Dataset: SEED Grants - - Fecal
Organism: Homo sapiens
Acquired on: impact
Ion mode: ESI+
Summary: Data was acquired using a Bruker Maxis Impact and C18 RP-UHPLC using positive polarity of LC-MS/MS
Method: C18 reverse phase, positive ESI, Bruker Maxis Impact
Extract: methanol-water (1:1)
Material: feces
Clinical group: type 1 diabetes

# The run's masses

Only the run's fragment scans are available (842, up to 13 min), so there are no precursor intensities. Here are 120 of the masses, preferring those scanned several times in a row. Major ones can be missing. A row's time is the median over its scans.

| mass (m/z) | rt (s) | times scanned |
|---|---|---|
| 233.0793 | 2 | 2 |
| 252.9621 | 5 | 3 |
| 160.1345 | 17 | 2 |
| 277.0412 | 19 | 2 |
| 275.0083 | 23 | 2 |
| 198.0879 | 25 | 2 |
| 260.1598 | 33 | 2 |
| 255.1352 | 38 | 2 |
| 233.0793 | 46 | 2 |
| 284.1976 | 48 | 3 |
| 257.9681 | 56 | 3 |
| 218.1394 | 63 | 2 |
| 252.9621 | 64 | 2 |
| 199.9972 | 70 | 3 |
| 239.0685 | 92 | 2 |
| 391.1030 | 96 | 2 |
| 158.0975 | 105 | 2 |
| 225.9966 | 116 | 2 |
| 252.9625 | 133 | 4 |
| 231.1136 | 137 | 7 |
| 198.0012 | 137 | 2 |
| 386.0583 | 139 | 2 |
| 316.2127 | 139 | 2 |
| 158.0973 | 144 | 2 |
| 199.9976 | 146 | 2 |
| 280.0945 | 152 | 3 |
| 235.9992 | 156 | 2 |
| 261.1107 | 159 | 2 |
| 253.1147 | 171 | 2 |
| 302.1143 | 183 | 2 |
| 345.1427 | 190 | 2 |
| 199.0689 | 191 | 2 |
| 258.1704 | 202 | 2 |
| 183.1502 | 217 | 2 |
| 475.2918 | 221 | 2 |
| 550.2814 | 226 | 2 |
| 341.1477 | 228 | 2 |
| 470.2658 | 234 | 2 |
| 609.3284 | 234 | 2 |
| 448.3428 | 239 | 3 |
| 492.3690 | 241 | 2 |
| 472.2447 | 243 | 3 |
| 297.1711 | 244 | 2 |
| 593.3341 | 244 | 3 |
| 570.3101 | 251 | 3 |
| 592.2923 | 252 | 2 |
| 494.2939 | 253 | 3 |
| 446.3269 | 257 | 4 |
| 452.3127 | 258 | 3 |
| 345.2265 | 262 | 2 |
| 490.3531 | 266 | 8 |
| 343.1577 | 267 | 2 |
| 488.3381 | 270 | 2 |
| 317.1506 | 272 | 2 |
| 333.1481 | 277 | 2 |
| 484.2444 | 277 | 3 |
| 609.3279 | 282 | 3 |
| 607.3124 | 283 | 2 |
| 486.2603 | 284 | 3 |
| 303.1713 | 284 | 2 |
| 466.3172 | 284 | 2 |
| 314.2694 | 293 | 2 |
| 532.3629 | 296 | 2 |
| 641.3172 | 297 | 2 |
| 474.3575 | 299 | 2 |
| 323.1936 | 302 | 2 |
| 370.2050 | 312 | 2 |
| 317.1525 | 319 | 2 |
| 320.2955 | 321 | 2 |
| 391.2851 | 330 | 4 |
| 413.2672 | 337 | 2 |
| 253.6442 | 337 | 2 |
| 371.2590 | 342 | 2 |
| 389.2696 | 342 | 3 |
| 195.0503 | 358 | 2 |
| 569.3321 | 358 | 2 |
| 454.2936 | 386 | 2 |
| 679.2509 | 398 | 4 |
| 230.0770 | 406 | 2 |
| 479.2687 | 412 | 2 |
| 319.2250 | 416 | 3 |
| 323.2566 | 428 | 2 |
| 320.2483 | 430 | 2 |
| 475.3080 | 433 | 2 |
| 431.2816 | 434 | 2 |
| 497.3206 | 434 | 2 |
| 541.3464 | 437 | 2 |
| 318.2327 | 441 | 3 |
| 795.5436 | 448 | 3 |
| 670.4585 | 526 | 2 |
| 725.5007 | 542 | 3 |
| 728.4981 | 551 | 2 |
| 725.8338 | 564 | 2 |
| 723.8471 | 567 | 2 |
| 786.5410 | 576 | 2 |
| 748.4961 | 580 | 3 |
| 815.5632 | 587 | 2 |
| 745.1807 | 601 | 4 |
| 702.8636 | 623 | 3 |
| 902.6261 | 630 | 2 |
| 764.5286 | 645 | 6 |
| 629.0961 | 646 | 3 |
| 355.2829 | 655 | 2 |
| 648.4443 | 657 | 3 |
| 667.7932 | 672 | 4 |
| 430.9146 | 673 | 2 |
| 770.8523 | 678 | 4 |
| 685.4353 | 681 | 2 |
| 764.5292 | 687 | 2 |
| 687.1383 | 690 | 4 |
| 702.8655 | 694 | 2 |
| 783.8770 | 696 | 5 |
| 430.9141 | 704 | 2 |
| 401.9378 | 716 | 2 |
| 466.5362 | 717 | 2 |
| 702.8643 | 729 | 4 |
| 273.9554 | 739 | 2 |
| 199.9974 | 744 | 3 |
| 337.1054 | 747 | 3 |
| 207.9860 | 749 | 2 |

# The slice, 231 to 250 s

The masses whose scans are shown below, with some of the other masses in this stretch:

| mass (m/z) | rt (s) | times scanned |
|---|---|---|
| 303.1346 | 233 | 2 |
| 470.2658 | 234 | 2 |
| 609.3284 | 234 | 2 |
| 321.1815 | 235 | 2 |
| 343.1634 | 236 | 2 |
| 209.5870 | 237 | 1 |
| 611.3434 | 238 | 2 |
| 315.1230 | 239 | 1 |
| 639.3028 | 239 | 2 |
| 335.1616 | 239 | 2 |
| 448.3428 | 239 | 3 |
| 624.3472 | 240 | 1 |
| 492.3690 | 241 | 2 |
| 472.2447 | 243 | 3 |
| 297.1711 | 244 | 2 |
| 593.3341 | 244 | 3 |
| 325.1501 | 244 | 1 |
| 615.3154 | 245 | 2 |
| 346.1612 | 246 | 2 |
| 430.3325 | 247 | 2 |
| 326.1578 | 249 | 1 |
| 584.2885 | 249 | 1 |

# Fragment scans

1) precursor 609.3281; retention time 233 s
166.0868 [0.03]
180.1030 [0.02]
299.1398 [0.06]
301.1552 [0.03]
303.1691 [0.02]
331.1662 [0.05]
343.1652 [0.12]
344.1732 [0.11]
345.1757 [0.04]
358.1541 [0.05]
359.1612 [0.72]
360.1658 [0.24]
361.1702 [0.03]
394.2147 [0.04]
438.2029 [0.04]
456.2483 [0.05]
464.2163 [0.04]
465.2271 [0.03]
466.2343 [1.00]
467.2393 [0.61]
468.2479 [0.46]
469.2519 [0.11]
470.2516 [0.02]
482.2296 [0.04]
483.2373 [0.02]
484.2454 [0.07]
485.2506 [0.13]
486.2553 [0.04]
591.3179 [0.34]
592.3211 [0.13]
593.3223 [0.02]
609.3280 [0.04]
C33H45N4O7+; most likely C33H44N4O7 as [M+H]+. No structure assigned. Class: Tetrapyrroles and derivatives.
Assigned peaks: 299.1398 C17H19N2O3+; 331.1662 C18H23N2O4+; 344.1732 C16H26NO7+; 359.1612 C19H23N2O5+; 394.2147 C23H28N3O3+; 456.2483 C25H34N3O5+; 466.2343 C26H32N3O5+; 482.2296 C26H32N3O6+; 484.2454 C26H34N3O6+; 591.3179 C33H43N4O6+; 609.3280 precursor

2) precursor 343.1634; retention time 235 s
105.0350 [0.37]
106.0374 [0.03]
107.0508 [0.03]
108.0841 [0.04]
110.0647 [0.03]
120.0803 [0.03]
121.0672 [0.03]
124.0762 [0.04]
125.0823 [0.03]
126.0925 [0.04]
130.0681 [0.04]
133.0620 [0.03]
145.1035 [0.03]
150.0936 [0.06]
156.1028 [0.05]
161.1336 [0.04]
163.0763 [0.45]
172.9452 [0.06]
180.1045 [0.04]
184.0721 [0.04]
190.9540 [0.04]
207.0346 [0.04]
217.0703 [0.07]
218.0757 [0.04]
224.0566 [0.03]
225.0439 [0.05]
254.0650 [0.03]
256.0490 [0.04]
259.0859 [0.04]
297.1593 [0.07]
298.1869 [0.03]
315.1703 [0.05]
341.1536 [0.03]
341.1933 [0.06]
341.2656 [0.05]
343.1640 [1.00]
Mass differences fit CO to 315.1703, CH2O2 to 297.1593. Fragments with one fitting formula: 161.1336 C12H17+, 107.0508 C7H7O+.

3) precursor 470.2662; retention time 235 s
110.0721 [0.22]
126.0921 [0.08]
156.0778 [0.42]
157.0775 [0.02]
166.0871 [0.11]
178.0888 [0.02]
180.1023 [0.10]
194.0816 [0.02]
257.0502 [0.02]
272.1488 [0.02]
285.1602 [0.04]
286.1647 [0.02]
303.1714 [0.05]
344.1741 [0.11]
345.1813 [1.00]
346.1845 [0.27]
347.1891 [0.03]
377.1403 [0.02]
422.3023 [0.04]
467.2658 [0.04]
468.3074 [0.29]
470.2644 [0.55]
Tentative formulas, best first: C26H36N3O5+, score 0.14.

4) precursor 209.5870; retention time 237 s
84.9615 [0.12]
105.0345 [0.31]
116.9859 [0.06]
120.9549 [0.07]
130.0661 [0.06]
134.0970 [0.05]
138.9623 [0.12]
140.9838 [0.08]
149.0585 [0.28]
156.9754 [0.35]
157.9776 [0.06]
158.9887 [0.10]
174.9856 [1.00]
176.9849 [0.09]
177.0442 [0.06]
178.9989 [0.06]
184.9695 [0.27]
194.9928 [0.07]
Unknown.

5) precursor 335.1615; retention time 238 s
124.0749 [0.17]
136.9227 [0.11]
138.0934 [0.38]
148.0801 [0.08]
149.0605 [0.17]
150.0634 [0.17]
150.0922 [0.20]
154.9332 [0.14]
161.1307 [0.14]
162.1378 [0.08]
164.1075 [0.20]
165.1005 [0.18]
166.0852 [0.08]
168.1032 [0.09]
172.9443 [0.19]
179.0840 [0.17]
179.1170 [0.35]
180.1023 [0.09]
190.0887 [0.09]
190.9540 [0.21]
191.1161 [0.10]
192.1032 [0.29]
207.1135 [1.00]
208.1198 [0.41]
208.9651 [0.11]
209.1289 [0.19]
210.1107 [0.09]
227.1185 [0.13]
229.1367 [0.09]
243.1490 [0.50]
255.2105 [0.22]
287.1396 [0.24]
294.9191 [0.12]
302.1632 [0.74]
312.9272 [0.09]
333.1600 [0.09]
C17H23N2O5+; most likely C17H22N2O5 as [M+H]+. No structure assigned. A better scan would help confirm this.
Assigned peaks: 149.0605 C9H9O2+; 150.0922 C9H12NO+; 164.1075 C10H14NO+; 168.1032 C9H14NO2+; 180.1023 C10H14NO2+; 190.0887 C11H12NO2+; 192.1032 C11H14NO2+; 207.1135 C11H15N2O2+; 209.1289 C11H17N2O2+; 227.1185 C14H15N2O+; 243.1490 C15H19N2O+; 287.1396 C16H19N2O3+

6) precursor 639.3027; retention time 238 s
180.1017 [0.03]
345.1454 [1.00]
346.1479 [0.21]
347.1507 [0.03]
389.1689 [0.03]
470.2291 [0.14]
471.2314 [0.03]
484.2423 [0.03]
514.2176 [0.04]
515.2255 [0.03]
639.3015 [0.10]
C33H43N4O9+; most likely C33H42N4O9 as [M+H]+. No structure assigned. Class: Tetrapyrroles and derivatives.
Assigned peaks: 345.1454 C18H21N2O5+; 470.2291 C25H32N3O6+; 514.2176 C26H32N3O8+; 639.3015 precursor

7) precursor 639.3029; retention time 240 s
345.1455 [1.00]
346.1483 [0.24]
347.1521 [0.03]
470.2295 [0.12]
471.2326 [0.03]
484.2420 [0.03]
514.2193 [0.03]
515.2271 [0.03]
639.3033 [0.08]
C33H43N4O9+; most likely C33H42N4O9 as [M+H]+. No structure assigned. Class: Tetrapyrroles and derivatives.
Assigned peaks: 345.1455 C18H21N2O5+; 470.2295 C25H32N3O6+; 639.3033 precursor

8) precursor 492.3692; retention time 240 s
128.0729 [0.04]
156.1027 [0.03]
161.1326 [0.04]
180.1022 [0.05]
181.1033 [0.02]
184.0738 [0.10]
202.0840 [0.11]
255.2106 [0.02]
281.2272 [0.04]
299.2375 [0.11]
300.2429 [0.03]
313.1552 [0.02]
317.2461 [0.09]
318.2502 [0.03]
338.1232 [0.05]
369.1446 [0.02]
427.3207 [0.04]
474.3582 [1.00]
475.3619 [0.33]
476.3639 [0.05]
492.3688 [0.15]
Ion formula probably C29H50NO5+. A better scan would help confirm this.
Assigned peaks: 180.1022 C10H14NO2+; 299.2375 C21H31O+; 474.3582 C29H48NO4+; 492.3688 precursor

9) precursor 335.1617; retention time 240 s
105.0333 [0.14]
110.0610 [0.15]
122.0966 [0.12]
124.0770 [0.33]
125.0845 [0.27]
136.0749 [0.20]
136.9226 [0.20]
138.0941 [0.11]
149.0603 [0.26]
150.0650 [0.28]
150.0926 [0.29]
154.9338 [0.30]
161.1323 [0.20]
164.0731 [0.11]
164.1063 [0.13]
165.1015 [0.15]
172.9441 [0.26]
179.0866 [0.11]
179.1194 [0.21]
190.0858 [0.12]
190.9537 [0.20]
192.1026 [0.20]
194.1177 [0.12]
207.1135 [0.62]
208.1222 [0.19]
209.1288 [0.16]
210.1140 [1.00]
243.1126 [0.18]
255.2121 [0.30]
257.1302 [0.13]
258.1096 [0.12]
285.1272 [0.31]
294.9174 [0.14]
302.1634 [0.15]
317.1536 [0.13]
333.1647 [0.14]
Ion formula probably C17H23N2O5+. A better scan would help confirm this.
Assigned peaks: 105.0333 C7H5O+; 110.0610 C6H8NO+; 122.0966 C8H12N+; 124.0770 C7H10NO+; 149.0603 C9H9O2+; 150.0926 C9H12NO+; 161.1323 C12H17+; 179.0866 C14H11+; 179.1194 C10H15N2O+; 190.0858 C11H12NO2+; 192.1026 C11H14NO2+; 194.1177 C11H16NO2+; 207.1135 C11H15N2O2+; 208.1222 C11H16N2O2+•; 209.1288 C11H17N2O2+; 210.1140 C11H16NO3+; 243.1126 C14H15N2O2+; 257.1302 C15H17N2O2+; 317.1536 C17H21N2O4+

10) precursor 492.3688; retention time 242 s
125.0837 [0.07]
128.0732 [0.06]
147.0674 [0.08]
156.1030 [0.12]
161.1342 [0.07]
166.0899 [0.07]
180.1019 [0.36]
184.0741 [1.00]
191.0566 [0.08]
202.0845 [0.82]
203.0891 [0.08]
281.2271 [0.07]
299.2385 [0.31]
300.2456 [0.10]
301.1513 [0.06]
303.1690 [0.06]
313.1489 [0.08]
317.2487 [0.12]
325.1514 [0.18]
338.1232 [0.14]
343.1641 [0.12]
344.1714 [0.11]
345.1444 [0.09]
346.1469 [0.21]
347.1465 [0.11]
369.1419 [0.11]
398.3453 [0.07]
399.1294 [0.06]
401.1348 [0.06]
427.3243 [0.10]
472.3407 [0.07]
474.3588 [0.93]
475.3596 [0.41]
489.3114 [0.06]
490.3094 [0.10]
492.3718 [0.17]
Mass differences fit H2O to 474.3588. Fragments with one fitting formula: 161.1342 C12H17+.

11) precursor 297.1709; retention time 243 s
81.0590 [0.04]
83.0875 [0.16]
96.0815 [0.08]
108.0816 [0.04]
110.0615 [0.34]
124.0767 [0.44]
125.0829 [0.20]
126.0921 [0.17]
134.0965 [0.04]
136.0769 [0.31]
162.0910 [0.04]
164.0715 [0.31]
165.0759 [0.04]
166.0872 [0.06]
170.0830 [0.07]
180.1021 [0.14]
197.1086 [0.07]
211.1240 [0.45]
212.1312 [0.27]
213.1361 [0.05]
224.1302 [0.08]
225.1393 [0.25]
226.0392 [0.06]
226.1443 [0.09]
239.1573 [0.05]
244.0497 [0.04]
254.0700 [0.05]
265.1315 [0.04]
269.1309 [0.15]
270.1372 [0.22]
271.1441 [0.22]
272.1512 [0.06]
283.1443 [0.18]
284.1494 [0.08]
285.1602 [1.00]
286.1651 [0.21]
Fragments with one fitting formula: 110.0615 C6H8NO+, 96.0815 C6H10N+.

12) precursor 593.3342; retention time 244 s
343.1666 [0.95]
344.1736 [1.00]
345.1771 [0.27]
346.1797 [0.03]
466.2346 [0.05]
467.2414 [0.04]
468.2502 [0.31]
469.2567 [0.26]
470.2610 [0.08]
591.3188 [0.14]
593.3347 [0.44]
C33H45N4O6+; most likely C33H44N4O6 as [M+H]+. No structure assigned. Class: Tetrapyrroles and derivatives.
Chance of each structure for C33H44N4O6 [M+H]+: 0.12 CCC1=C(C)C(=O)NC1CC1=NC(=Cc2[nH]c(CC3NC(=O)C(CC)C3C)c(C)c2CCC(=O)O)C(CCC(=O)O)=C1C (in silico); 0.04 CCC=C(C)C(Cc1[nH]c(C=C2N=C(CC3NC(=O)C(C)=C3CC)C(C)=C2CCC(=O)O)c(CCC(=O)O)c1C)NC=O; 0.84 something else
Assigned peaks: 343.1666 C19H23N2O4+; 344.1736 C19H24N2O4+•; 466.2346 C26H32N3O5+; 468.2502 C26H34N3O5+; 469.2567 C26H35N3O5+•; 593.3347 precursor

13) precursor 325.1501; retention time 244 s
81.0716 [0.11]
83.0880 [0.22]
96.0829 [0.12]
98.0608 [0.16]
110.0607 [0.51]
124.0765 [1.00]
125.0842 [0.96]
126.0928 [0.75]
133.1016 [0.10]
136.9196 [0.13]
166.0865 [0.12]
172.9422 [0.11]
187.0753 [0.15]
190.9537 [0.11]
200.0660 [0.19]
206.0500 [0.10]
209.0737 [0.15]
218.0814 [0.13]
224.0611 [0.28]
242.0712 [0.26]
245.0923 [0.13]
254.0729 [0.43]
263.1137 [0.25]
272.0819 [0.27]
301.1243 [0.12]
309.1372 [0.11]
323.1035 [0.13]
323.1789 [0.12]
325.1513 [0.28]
Fragments with one fitting formula: 133.1016 C10H13+, 126.0928 C7H12NO+.

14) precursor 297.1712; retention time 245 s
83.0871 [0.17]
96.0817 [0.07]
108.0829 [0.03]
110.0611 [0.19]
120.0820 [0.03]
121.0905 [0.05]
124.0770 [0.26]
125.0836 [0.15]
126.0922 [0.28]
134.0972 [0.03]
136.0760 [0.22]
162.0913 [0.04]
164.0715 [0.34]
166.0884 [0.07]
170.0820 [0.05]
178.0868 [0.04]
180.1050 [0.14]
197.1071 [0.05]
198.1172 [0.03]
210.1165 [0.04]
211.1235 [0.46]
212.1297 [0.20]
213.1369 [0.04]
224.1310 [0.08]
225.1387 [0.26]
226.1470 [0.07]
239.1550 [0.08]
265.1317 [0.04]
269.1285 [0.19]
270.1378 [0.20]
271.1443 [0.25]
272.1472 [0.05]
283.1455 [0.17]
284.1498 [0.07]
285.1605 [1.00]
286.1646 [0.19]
Fragments with one fitting formula: 124.0770 C7H10NO+, 96.0817 C6H10N+, 83.0871 C6H11+.

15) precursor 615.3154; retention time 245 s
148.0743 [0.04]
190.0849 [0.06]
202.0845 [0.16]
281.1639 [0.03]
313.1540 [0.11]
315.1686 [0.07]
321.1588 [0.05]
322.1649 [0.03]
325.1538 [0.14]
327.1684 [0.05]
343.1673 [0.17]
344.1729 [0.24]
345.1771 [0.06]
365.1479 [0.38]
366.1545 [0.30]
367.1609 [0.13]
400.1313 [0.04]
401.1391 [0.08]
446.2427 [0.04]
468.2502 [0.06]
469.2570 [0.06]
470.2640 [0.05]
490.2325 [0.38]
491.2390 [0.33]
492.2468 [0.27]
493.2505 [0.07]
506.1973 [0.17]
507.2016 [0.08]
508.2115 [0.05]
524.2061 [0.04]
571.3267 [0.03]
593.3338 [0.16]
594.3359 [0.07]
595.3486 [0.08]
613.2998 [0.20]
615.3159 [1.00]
Comes out with scan 12, and the two masses fit one molecule, C33H44N4O6, as [M+H]+ there and [M+Na]+ here. [M+Na]+ of C33H44N4O6; best candidate, uncertain: Urobilinogen, CCC1=C(C)C(Cc2[nH]c(Cc3[nH]c(CC4NC(=O)C(C)=C4CC)c(C)c3CCC(=O)O)c(CCC(=O)O)c2C)NC1=O. Class: Tetrapyrroles and derivatives.
Chance of each structure for C33H44N4O6 [M+Na]+: 0.59 Urobilinogen, CCC1=C(C)C(Cc2[nH]c(Cc3[nH]c(CC4NC(=O)C(C)=C4CC)c(C)c3CCC(=O)O)c(CCC(=O)O)c2C)NC1=O; 0.05 CCC1=C(C)C(Cc2[nH]c(Cc3[nH]c(CC4NC(=O)C(CC)=C4C)c(C)c3CCC(=O)O)c(CCC(=O)O)c2C)NC1=O; 0.36 something else
Assigned peaks: 148.0743 C7H11NNaO+; 190.0849 C9H13NNaO2+; 400.1313 C21H19N3NaO4+; 492.2468 C26H35N3NaO5+; 571.3267 C32H44N4NaO4+; 615.3159 precursor

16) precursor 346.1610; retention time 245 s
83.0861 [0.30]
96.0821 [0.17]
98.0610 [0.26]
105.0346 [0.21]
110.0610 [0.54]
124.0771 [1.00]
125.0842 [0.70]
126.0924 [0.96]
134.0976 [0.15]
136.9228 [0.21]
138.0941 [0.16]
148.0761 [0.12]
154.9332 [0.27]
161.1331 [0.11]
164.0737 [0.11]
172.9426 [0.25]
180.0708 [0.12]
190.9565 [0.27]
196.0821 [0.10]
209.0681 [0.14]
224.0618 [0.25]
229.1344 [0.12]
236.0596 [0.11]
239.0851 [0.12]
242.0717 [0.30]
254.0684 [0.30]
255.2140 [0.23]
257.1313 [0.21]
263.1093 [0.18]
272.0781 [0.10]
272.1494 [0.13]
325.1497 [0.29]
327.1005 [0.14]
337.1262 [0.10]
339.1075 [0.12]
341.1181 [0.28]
Fragments with one fitting formula: 161.1331 C12H17+, 134.0976 C9H12N+, 124.0771 C7H10NO+, 96.0821 C6H10N+, 83.0861 C6H11+.

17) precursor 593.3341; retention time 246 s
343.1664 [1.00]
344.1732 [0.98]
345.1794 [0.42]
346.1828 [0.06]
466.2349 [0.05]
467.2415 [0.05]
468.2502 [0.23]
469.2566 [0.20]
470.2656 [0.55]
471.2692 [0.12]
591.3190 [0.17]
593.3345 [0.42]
Appears at about the same time as scan 15, and the two masses fit one molecule, C33H44N4O6, as [M+Na]+ there and [M+H]+ here. The ion is then C33H45N4O6+.
Chance of each structure for C33H44N4O6 [M+H]+: 0.12 CCC1=C(C)C(=O)NC1CC1=NC(=Cc2[nH]c(CC3NC(=O)C(CC)C3C)c(C)c2CCC(=O)O)C(CCC(=O)O)=C1C (in silico); 0.04 CCC=C(C)C(Cc1[nH]c(C=C2N=C(CC3NC(=O)C(C)=C3CC)C(C)=C2CCC(=O)O)c(CCC(=O)O)c1C)NC=O; 0.84 something else
Assigned peaks: 343.1664 C19H23N2O4+; 466.2349 C26H32N3O5+; 467.2415 C28H35O6+; 468.2502 C26H34N3O5+; 469.2566 C26H35N3O5+•; 470.2656 C26H36N3O5+; 593.3345 precursor

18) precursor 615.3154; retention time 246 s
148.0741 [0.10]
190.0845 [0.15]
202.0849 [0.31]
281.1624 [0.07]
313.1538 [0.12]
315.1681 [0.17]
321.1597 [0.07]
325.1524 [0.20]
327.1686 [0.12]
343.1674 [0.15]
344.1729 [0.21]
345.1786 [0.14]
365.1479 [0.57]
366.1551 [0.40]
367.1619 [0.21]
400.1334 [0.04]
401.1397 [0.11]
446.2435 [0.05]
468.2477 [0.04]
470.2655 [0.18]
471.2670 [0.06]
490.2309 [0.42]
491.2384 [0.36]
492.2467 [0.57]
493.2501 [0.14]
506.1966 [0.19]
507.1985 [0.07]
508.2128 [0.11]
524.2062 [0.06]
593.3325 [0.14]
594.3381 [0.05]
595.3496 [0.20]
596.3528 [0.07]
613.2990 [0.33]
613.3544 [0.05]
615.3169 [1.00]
Elutes with scan 12, and together they fit one molecule, C33H44N4O6, as [M+H]+ there and [M+Na]+ here. [M+Na]+ of C33H44N4O6; best candidate, uncertain: Urobilinogen, CCC1=C(C)C(Cc2[nH]c(Cc3[nH]c(CC4NC(=O)C(C)=C4CC)c(C)c3CCC(=O)O)c(CCC(=O)O)c2C)NC1=O. Class: Tetrapyrroles and derivatives.
Chance of each structure for C33H44N4O6 [M+Na]+: 0.59 Urobilinogen, CCC1=C(C)C(Cc2[nH]c(Cc3[nH]c(CC4NC(=O)C(C)=C4CC)c(C)c3CCC(=O)O)c(CCC(=O)O)c2C)NC1=O; 0.05 CCC1=C(C)C(Cc2[nH]c(Cc3[nH]c(CC4NC(=O)C(CC)=C4C)c(C)c3CCC(=O)O)c(CCC(=O)O)c2C)NC1=O; 0.36 something else
Assigned peaks: 148.0741 C7H11NNaO+; 202.0849 C10H13NNaO2+; 468.2477 C24H35N3NaO5+; 490.2309 C26H33N3NaO5+; 491.2384 C32H31N2O3+; 492.2467 C26H35N3NaO5+; 615.3169 precursor

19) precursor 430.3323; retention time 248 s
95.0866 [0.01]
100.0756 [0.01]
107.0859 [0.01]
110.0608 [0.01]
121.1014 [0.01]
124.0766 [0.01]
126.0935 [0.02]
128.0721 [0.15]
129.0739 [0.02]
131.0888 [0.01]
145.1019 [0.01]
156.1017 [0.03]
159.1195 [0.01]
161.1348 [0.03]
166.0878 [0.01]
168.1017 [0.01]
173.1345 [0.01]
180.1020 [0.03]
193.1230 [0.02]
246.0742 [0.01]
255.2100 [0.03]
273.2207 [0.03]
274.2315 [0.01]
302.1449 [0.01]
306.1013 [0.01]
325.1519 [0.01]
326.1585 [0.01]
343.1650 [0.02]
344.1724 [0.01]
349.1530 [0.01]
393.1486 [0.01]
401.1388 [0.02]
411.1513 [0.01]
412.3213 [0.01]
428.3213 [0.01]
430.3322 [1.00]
The ion is C27H44NO3+.
Assigned peaks: 95.0866 C7H11+; 100.0756 C5H10NO+; 107.0859 C8H11+; 110.0608 C6H8NO+; 121.1014 C9H13+; 124.0766 C7H10NO+; 128.0721 C6H10NO2+; 145.1019 C11H13+; 156.1017 C8H14NO2+; 166.0878 C9H12NO2+; 168.1017 C9H14NO2+; 173.1345 C13H17+; 180.1020 C10H14NO2+; 193.1230 C12H17O2+; 255.2100 C19H27+; 273.2207 C19H29O+; 412.3213 C27H42NO2+; 430.3322 precursor

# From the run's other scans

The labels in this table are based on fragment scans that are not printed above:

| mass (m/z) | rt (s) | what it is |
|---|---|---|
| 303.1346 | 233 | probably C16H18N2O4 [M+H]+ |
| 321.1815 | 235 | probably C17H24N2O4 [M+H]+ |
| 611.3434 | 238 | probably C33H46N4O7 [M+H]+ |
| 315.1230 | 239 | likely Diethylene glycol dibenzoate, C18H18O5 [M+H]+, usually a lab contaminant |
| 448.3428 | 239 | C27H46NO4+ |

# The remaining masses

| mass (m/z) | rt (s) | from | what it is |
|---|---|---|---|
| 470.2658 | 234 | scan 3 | unassigned |
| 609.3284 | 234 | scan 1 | probably C33H44N4O7 [M+H]+ |
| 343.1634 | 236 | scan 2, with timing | probably [M+Na]+ of the molecule that gives 321.1815 (C17H24N2O4) |
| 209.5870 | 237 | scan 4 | unassigned |
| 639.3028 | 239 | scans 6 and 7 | probably C33H42N4O9 [M+H]+ |
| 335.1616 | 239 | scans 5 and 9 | probably C17H22N2O5 [M+H]+ |
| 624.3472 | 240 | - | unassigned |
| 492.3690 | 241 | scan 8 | tentatively C29H50NO5+ |
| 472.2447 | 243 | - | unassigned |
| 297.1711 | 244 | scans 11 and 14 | unassigned |
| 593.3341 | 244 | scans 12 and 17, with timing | probably [M+H]+ of the molecule that gives 615.3154 (tentatively Urobilinogen) |
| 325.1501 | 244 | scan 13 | unassigned |
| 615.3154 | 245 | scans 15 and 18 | tentatively Urobilinogen, C33H44N4O6 [M+Na]+ |
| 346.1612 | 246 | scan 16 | unassigned |
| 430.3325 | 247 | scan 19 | C27H44NO3+ |
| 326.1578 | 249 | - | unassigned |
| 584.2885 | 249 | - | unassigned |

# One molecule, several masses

- At 235 s, 2 masses probably come from one molecule, C17H24N2O4: 321.1815 [M+H]+ and 343.1634 [M+Na]+.
- At 245 s, 2 masses probably come from one molecule, tentatively Urobilinogen (C33H44N4O6): 615.3154 [M+Na]+ and 593.3341 [M+H]+.